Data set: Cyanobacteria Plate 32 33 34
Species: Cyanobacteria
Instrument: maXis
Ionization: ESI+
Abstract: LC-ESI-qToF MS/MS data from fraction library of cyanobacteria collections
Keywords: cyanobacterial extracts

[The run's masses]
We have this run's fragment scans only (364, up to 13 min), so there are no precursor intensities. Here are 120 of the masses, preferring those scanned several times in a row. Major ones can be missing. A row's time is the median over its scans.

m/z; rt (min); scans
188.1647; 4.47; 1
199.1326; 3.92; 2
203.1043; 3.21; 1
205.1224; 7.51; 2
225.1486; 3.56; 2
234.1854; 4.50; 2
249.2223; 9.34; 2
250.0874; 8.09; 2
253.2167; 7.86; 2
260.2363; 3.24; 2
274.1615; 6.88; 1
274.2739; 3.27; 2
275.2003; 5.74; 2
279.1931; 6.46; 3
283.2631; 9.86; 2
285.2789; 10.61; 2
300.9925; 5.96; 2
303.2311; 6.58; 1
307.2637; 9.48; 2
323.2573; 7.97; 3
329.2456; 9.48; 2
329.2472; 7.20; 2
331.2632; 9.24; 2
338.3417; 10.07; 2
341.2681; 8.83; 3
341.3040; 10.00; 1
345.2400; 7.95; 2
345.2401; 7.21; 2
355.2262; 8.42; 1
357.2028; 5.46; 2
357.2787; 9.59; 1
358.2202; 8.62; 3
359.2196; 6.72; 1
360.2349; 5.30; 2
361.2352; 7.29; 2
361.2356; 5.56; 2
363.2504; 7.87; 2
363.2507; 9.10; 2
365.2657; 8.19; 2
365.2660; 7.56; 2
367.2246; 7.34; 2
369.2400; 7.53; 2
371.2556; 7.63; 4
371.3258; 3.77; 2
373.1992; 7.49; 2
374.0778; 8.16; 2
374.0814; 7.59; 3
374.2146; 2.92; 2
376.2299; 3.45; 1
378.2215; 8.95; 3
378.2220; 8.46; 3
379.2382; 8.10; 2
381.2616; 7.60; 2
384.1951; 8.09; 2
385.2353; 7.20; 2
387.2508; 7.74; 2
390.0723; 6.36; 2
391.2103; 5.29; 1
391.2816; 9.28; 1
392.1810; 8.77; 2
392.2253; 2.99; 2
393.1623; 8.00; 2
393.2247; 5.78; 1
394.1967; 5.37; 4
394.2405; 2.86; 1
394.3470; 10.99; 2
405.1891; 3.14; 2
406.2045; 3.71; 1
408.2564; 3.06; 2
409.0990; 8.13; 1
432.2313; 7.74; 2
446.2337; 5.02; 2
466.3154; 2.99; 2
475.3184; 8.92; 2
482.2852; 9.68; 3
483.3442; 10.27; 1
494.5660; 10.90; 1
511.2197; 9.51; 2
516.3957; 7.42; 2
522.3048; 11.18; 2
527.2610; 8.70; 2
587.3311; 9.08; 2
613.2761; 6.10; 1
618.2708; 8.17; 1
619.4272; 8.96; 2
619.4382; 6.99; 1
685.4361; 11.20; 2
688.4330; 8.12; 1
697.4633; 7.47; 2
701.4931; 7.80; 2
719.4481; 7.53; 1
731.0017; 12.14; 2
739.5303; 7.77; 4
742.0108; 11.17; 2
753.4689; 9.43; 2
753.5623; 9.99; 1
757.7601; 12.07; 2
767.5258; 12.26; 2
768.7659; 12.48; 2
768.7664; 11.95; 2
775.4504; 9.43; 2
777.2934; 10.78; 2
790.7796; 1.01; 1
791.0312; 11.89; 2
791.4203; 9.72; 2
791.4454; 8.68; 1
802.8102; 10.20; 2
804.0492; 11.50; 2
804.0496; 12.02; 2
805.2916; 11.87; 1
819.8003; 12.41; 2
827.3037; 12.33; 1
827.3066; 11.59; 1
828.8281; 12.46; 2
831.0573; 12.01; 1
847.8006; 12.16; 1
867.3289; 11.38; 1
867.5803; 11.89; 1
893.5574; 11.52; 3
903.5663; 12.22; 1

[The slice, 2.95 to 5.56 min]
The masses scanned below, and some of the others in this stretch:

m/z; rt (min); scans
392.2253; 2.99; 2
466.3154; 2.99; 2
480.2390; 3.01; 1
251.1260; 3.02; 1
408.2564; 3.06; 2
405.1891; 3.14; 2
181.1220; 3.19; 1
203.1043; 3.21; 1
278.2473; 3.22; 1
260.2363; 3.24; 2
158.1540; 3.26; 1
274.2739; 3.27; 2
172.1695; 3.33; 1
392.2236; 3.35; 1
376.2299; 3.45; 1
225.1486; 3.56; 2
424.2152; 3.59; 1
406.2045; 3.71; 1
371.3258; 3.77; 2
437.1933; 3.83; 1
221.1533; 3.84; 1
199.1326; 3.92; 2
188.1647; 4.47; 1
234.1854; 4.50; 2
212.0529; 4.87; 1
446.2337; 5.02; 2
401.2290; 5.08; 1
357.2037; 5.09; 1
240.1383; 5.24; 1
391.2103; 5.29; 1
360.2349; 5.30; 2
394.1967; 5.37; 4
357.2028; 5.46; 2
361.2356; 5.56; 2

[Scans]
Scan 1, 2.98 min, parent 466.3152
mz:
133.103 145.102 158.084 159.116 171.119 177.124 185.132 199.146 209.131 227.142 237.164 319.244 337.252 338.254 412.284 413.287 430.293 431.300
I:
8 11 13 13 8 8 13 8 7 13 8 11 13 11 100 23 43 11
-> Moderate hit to glycocholic acid, CC(CCC(=O)NCC(=O)O)C1CCC2C3C(O)CC4CC(O)CCC4(C)C3CC(O)C12C; C26H43NO6 as [M+H]+. The formula is firmer than the structure.
Peak formulas, by exact mass:
- 431.300: C26H41NO4+•
- 430.293: C26H40NO4+ loss of 2 H2O
- 412.284: C26H38NO3+ loss of 3 H2O
- 338.254: C16H36NO6+ loss of C10H8
- 337.252: C24H33O+
- 227.142: C16H19O+
- 209.131: C16H17+
- 185.132: C14H17+

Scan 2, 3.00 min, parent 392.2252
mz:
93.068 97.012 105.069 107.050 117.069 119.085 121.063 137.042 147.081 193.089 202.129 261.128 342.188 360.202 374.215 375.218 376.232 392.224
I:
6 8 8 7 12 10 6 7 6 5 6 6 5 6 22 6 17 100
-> Losses from the precursor: H2O to 374.215. By mass alone: 117.069 C9H9+.

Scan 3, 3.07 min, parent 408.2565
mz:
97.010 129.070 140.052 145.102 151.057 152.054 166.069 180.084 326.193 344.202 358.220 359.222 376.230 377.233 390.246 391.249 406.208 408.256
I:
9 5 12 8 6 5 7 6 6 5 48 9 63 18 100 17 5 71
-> Losses from the precursor: H2O to 390.246, CH4O to 376.230. Tentative formulas, best first: C23H38NO3S+, score 0.74. Assuming C23H38NO3S+: fragment formulas: 390.246 C23H36NO2S+, 376.230 C22H34NO2S+, 358.220 C22H32NOS+, 344.202 C21H30NOS+, 326.193 C21H28NS+, 180.084 C10H14NS+, 166.069 C9H12NS+, 151.057 C9H11S+, 145.102 C11H13+, 129.070 C10H9+, 97.010 C5H5S+.

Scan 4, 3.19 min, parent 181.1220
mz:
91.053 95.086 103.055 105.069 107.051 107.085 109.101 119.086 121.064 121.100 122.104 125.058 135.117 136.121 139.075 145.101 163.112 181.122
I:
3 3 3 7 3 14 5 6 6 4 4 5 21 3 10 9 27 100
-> Composition C11H17O2+; not identified further. Confidence 1.00. Likely class: Benzofurans.
Peak formulas, by exact mass:
- 181.122: C11H17O2+ precursor
- 163.112: C11H15O+ loss of H2O
- 145.101: C11H13+ loss of 2 H2O
- 139.075: C8H11O2+ loss of C3H6
- 135.117: C10H15+ loss of CH2O2
- 121.100: C9H13+ loss of C2H4O2
- 121.064: C8H9O+ loss of C3H8O
- 119.086: C9H11+ loss of C2H6O2
- 109.101: C8H13+ loss of C3H4O2
- 107.085: C8H11+ loss of C3H6O2
- 105.069: C8H9+ loss of C3H8O2
- 103.055: C8H7+
- 95.086: C7H11+ loss of C4H6O2

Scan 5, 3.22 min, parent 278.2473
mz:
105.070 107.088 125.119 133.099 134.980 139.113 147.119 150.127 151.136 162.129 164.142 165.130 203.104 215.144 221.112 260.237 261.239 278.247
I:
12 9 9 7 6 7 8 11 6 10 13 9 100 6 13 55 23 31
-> Tentative composition C18H32NO+. Much of the strong signal is not assigned to this ion.

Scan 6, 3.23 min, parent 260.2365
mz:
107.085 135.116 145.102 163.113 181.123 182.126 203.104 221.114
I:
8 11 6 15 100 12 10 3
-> By mass alone: 145.102 C11H13+, 135.116 C10H15+, 107.085 C8H11+.

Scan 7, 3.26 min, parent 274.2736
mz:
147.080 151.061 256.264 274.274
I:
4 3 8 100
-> C16H36NO2+; most likely C16H35NO2 as [M+H]+. No structure assigned. Confidence 0.73.
Peak formulas, by exact mass:
- 274.274: C16H36NO2+ precursor
- 256.264: C16H34NO+ loss of H2O

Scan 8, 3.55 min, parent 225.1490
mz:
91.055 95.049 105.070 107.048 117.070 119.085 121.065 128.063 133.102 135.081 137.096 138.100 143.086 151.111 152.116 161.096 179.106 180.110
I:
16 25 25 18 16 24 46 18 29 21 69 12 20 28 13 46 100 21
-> Composition C13H21O3+; not identified further. Confidence 1.00.
Peak formulas, by exact mass:
- 179.106: C11H15O2+ loss of C2H6O
- 161.096: C11H13O+
- 151.111: C10H15O+ loss of C3H6O2
- 143.086: C11H11+
- 137.096: C9H13O+ loss of C4H8O2
- 135.081: C9H11O+ loss of C4H10O2
- 133.102: C10H13+ loss of C3H8O3
- 128.063: C10H8+•
- 121.065: C8H9O+ loss of C5H12O2
- 119.085: C9H11+ loss of C4H10O3
- 117.070: C9H9+
- 107.048: C7H7O+ loss of C6H14O2
- 105.070: C8H9+ loss of C5H12O3
- 95.049: C6H7O+ loss of C7H14O2
- 91.055: C7H7+ loss of C6H14O3

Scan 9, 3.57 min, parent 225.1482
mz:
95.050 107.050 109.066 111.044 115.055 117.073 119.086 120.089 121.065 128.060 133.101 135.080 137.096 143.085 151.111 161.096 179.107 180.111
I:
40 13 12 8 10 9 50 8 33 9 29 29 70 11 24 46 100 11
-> C13H21O3+; most likely C13H20O3 as [M+H]+. No structure assigned. Confidence 0.85.
Peak formulas, by exact mass:
- 179.107: C11H15O2+ loss of C2H6O
- 161.096: C11H13O+
- 151.111: C10H15O+ loss of C3H6O2
- 143.085: C11H11+
- 137.096: C9H13O+ loss of C4H8O2
- 135.080: C9H11O+ loss of C4H10O2
- 133.101: C10H13+ loss of C3H8O3
- 121.065: C8H9O+ loss of C5H12O2
- 119.086: C9H11+ loss of C4H10O3
- 111.044: C6H7O2+ loss of C7H14O
- 107.050: C7H7O+ loss of C6H14O2
- 95.050: C6H7O+ loss of C7H14O2

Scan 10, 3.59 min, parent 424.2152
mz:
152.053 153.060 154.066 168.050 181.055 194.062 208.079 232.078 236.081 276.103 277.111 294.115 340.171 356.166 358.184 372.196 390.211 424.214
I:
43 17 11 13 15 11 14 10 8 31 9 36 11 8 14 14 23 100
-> No annotation.

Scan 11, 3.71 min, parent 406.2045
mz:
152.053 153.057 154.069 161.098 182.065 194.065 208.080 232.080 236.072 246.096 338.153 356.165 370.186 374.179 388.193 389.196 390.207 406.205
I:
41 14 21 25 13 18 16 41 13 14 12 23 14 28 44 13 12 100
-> Losses from the precursor: H2O to 388.193, CH4O to 374.179.

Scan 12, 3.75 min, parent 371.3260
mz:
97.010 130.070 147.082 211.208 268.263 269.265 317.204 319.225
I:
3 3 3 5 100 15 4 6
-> Tentative composition C21H43N2O3+. This scan alone may not settle the call. Confidence 0.89.
Peak formulas, by exact mass:
- 268.263: C17H34NO+ loss of C4H9NO2

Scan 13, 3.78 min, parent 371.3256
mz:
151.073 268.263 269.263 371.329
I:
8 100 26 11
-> Tentative composition C21H43N2O3+. This scan alone may not settle the call. Confidence 0.86.
Peak formulas, by exact mass:
- 371.329: C21H43N2O3+ precursor
- 268.263: C17H34NO+ loss of C4H9NO2

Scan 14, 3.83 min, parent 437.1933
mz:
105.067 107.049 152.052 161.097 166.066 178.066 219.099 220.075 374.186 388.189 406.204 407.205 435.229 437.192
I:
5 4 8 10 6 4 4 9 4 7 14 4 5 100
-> Tentative composition C24H30NaO6+. This scan alone may not settle the call.

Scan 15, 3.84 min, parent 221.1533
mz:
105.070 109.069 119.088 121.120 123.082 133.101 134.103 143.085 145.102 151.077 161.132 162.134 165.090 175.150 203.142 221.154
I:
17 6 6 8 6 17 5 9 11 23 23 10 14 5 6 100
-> Composition C14H21O2+; not identified further. Confidence 1.00.
Peak formulas, by exact mass:
- 221.154: C14H21O2+ precursor
- 203.142: C14H19O+ loss of H2O
- 165.090: C10H13O2+ loss of C4H8
- 161.132: C12H17+ loss of C2H4O2
- 145.102: C11H13+ loss of C3H8O2
- 143.085: C11H11+
- 133.101: C10H13+ loss of C4H8O2
- 105.070: C8H9+ loss of C6H12O2

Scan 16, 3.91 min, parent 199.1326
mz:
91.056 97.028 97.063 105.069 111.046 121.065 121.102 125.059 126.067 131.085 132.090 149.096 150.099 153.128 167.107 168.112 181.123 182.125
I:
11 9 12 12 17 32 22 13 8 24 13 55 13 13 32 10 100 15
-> Composition C11H19O3+; not identified further. Confidence 1.00.
Peak formulas, by exact mass:
- 181.123: C11H17O2+ loss of H2O
- 167.107: C10H15O2+ loss of CH4O
- 153.128: C10H17O+ loss of CH2O2
- 149.096: C10H13O+
- 131.085: C10H11+
- 125.059: C7H9O2+ loss of C4H10O
- 121.102: C9H13+ loss of C2H6O3
- 121.065: C8H9O+
- 97.028: C5H5O2+ loss of C6H14O

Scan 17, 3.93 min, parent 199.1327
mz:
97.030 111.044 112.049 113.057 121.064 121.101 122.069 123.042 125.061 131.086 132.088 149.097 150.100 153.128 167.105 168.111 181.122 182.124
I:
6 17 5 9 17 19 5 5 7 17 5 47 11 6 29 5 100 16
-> Composition C11H19O3+; not identified further. Confidence 1.00.
Peak formulas, by exact mass:
- 181.122: C11H17O2+ loss of H2O
- 167.105: C10H15O2+ loss of CH4O
- 153.128: C10H17O+ loss of CH2O2
- 149.097: C10H13O+
- 131.086: C10H11+
- 121.101: C9H13+ loss of C2H6O3
- 121.064: C8H9O+
- 111.044: C6H7O2+ loss of C5H12O

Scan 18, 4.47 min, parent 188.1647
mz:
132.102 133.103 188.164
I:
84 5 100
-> C10H22NO2+; most likely C10H21NO2 as [M+H]+. No structure assigned. Confidence 0.93.
Peak formulas, by exact mass:
- 188.164: C10H22NO2+ precursor
- 132.102: C6H14NO2+ loss of C4H8

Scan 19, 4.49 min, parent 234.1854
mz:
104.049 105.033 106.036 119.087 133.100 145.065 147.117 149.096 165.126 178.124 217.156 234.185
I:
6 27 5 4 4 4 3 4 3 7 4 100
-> C15H24NO+; most likely C15H23NO as [M+H]+. No structure assigned. Confidence 0.94.
Chance of each structure for C15H23NO [M+H]+:
- N,N-dibutylbenzamide, CCCCN(CCCC)C(=O)c1ccccc1 51%
- none of these 49%
Peak formulas, by exact mass:
- 234.185: C15H24NO+ precursor
- 178.124: C11H16NO+ loss of C4H8
- 165.126: C11H17O+ loss of C4H7N
- 149.096: C10H13O+ loss of C5H11N
- 147.117: C11H15+ loss of C4H9NO
- 133.100: C10H13+ loss of C5H11NO
- 105.033: C7H5O+ loss of C8H19N
- 104.049: C7H6N+ loss of C8H18O

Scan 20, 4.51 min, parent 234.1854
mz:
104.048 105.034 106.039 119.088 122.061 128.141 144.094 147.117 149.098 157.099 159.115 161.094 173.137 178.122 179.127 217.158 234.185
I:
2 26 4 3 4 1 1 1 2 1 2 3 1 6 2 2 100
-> C15H24NO+; most likely C15H23NO as [M+H]+. No structure assigned. This scan alone may not settle the call. Confidence 0.91.
Chance of each structure for C15H23NO [M+H]+:
- N,N-dibutylbenzamide, CCCCN(CCCC)C(=O)c1ccccc1 20%
- none of these 80%
Peak formulas, by exact mass:
- 234.185: C15H24NO+ precursor
- 217.158: C15H21O+ loss of NH3
- 178.122: C11H16NO+ loss of C4H8
- 147.117: C11H15+ loss of C4H9NO
- 122.061: C7H8NO+ loss of C8H16
- 105.034: C7H5O+ loss of C8H19N

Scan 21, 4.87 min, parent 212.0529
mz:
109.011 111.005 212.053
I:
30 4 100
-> Composition C13H10NS+; not identified further. Confidence 1.00.
Peak formulas, by exact mass:
- 212.053: C13H10NS+ precursor
- 109.011: C6H5S+ loss of C7H5N

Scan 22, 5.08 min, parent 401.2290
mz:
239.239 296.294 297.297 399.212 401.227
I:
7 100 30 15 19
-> Tentative composition C22H34NaO5+. This scan alone may not settle the call. Much of the strong signal is not assigned to this ion.

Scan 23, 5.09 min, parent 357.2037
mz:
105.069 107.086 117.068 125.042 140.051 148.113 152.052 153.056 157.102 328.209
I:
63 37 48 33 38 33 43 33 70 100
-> Tentative composition C20H30NaO4+. Confidence 0.68.
Peak formulas, by exact mass:
- 157.102: C12H13+
- 153.056: C8H9O3+
- 107.086: C8H11+
- 105.069: C8H9+

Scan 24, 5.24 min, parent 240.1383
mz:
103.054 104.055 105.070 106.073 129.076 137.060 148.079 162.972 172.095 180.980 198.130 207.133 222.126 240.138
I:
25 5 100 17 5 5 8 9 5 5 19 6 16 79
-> Tentative composition C16H18NO+. The call may need more than this one scan. Confidence 0.65.
Peak formulas, by exact mass:
- 240.138: C16H18NO+ precursor
- 105.070: C8H9+ loss of C8H9NO
- 103.054: C8H7+ loss of C8H11NO

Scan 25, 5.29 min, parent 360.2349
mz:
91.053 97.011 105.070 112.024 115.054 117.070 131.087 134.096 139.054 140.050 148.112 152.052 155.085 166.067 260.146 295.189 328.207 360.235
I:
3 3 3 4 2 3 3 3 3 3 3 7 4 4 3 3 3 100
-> C22H34NOS+; most likely C22H33NOS as [M+H]+. No structure assigned. Confidence 0.75.
Chance of each structure for C22H33NOS [M+H]+:
- Curacin D, C=CCC(CCC=CC=CCCC=CC1CSC(C2CC2C)=N1)OC 43%
- C=CCC(O)CCC(C)=CC=CCCC=CC1CSC(C2CC2C)=N1 7%
- Cc1cc(CCCCCCc2ccccc2)sc1CCC(C)(N)CO 4%
- none of these 46%
Peak formulas, by exact mass:
- 360.235: C22H34NOS+ precursor
- 328.207: C21H30NS+ loss of CH4O
- 260.146: C16H22NS+ loss of C6H12O
- 166.067: C9H12NS+ loss of C13H22O
- 155.085: C12H11+
- 152.052: C8H10NS+
- 148.112: C10H14N+
- 140.050: C10H6N+
- 139.054: C11H7+
- 134.096: C9H12N+
- 117.070: C9H9+
- 115.054: C9H7+
- 105.070: C8H9+
- 97.011: C5H5S+
- 91.053: C7H7+

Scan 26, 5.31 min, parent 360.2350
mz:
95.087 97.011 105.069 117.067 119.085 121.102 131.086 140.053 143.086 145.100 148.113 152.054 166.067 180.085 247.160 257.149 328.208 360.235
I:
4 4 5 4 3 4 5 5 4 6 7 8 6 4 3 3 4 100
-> Tentative composition C22H34NOS+.

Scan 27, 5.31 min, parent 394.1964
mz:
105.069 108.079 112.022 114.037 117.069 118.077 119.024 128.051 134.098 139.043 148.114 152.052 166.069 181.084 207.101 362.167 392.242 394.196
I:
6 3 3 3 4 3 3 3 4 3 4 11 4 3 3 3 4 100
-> Unassigned.

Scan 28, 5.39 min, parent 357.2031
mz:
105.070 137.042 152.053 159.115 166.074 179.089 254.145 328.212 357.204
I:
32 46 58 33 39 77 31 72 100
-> Composition C20H30NaO4+; not identified further. This scan alone may not settle the call. Much of the strong signal is not assigned to this ion.

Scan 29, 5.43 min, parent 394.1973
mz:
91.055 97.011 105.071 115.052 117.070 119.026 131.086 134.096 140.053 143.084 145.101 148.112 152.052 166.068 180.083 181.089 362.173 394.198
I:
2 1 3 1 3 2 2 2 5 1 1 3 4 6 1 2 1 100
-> By mass alone: 148.112 C10H14N+, 145.101 C11H13+, 134.096 C9H12N+, 131.086 C10H11+, 117.070 C9H9+, 105.071 C8H9+, 91.055 C7H7+. Often a marker: 91.055 (benzyl or tropylium); isomers are possible.

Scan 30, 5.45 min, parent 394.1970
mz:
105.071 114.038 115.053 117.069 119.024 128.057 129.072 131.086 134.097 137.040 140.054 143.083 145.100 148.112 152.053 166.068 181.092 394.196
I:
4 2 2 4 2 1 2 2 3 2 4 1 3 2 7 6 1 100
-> By mass alone: 148.112 C10H14N+, 134.097 C9H12N+, 131.086 C10H11+.

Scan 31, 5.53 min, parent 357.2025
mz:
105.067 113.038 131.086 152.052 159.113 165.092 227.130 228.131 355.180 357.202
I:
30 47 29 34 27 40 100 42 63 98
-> Tentative composition C20H30NaO4+. This scan alone may not settle the call.

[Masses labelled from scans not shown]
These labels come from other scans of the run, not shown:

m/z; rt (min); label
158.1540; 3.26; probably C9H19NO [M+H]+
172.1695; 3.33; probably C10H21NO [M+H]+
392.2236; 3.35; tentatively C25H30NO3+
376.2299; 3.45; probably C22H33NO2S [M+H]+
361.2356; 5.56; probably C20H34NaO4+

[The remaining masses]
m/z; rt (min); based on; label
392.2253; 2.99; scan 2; not assigned
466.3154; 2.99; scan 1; tentatively glycocholic acid or an isomer, C26H43NO6 [M+H]+
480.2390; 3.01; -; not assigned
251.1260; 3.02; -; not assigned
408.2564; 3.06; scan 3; not assigned
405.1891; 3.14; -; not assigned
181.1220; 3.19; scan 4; C11H17O2+
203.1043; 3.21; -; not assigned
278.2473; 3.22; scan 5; tentatively C18H32NO+ (the spectrum may be mixed)
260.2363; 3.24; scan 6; not assigned
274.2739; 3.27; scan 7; probably C16H35NO2 [M+H]+
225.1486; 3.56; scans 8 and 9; probably C13H20O3 [M+H]+
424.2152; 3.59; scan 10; not assigned
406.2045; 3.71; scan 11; not assigned
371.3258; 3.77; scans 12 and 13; tentatively C21H43N2O3+
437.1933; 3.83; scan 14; tentatively C24H30NaO6+
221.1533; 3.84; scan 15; C14H21O2+
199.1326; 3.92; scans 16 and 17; C11H19O3+
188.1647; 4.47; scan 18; probably C10H21NO2 [M+H]+
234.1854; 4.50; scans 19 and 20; probably C15H23NO [M+H]+
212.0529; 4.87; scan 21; C13H10NS+
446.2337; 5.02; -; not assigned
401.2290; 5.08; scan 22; tentatively C22H34NaO5+ (the spectrum may be mixed)
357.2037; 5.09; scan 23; tentatively C20H30NaO4+
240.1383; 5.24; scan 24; tentatively C16H18NO+
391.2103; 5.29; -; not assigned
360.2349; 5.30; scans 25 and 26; probably C22H33NOS [M+H]+
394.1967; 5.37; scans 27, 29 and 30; not assigned
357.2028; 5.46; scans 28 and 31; probably C20H30NaO4+ (the spectrum may be mixed)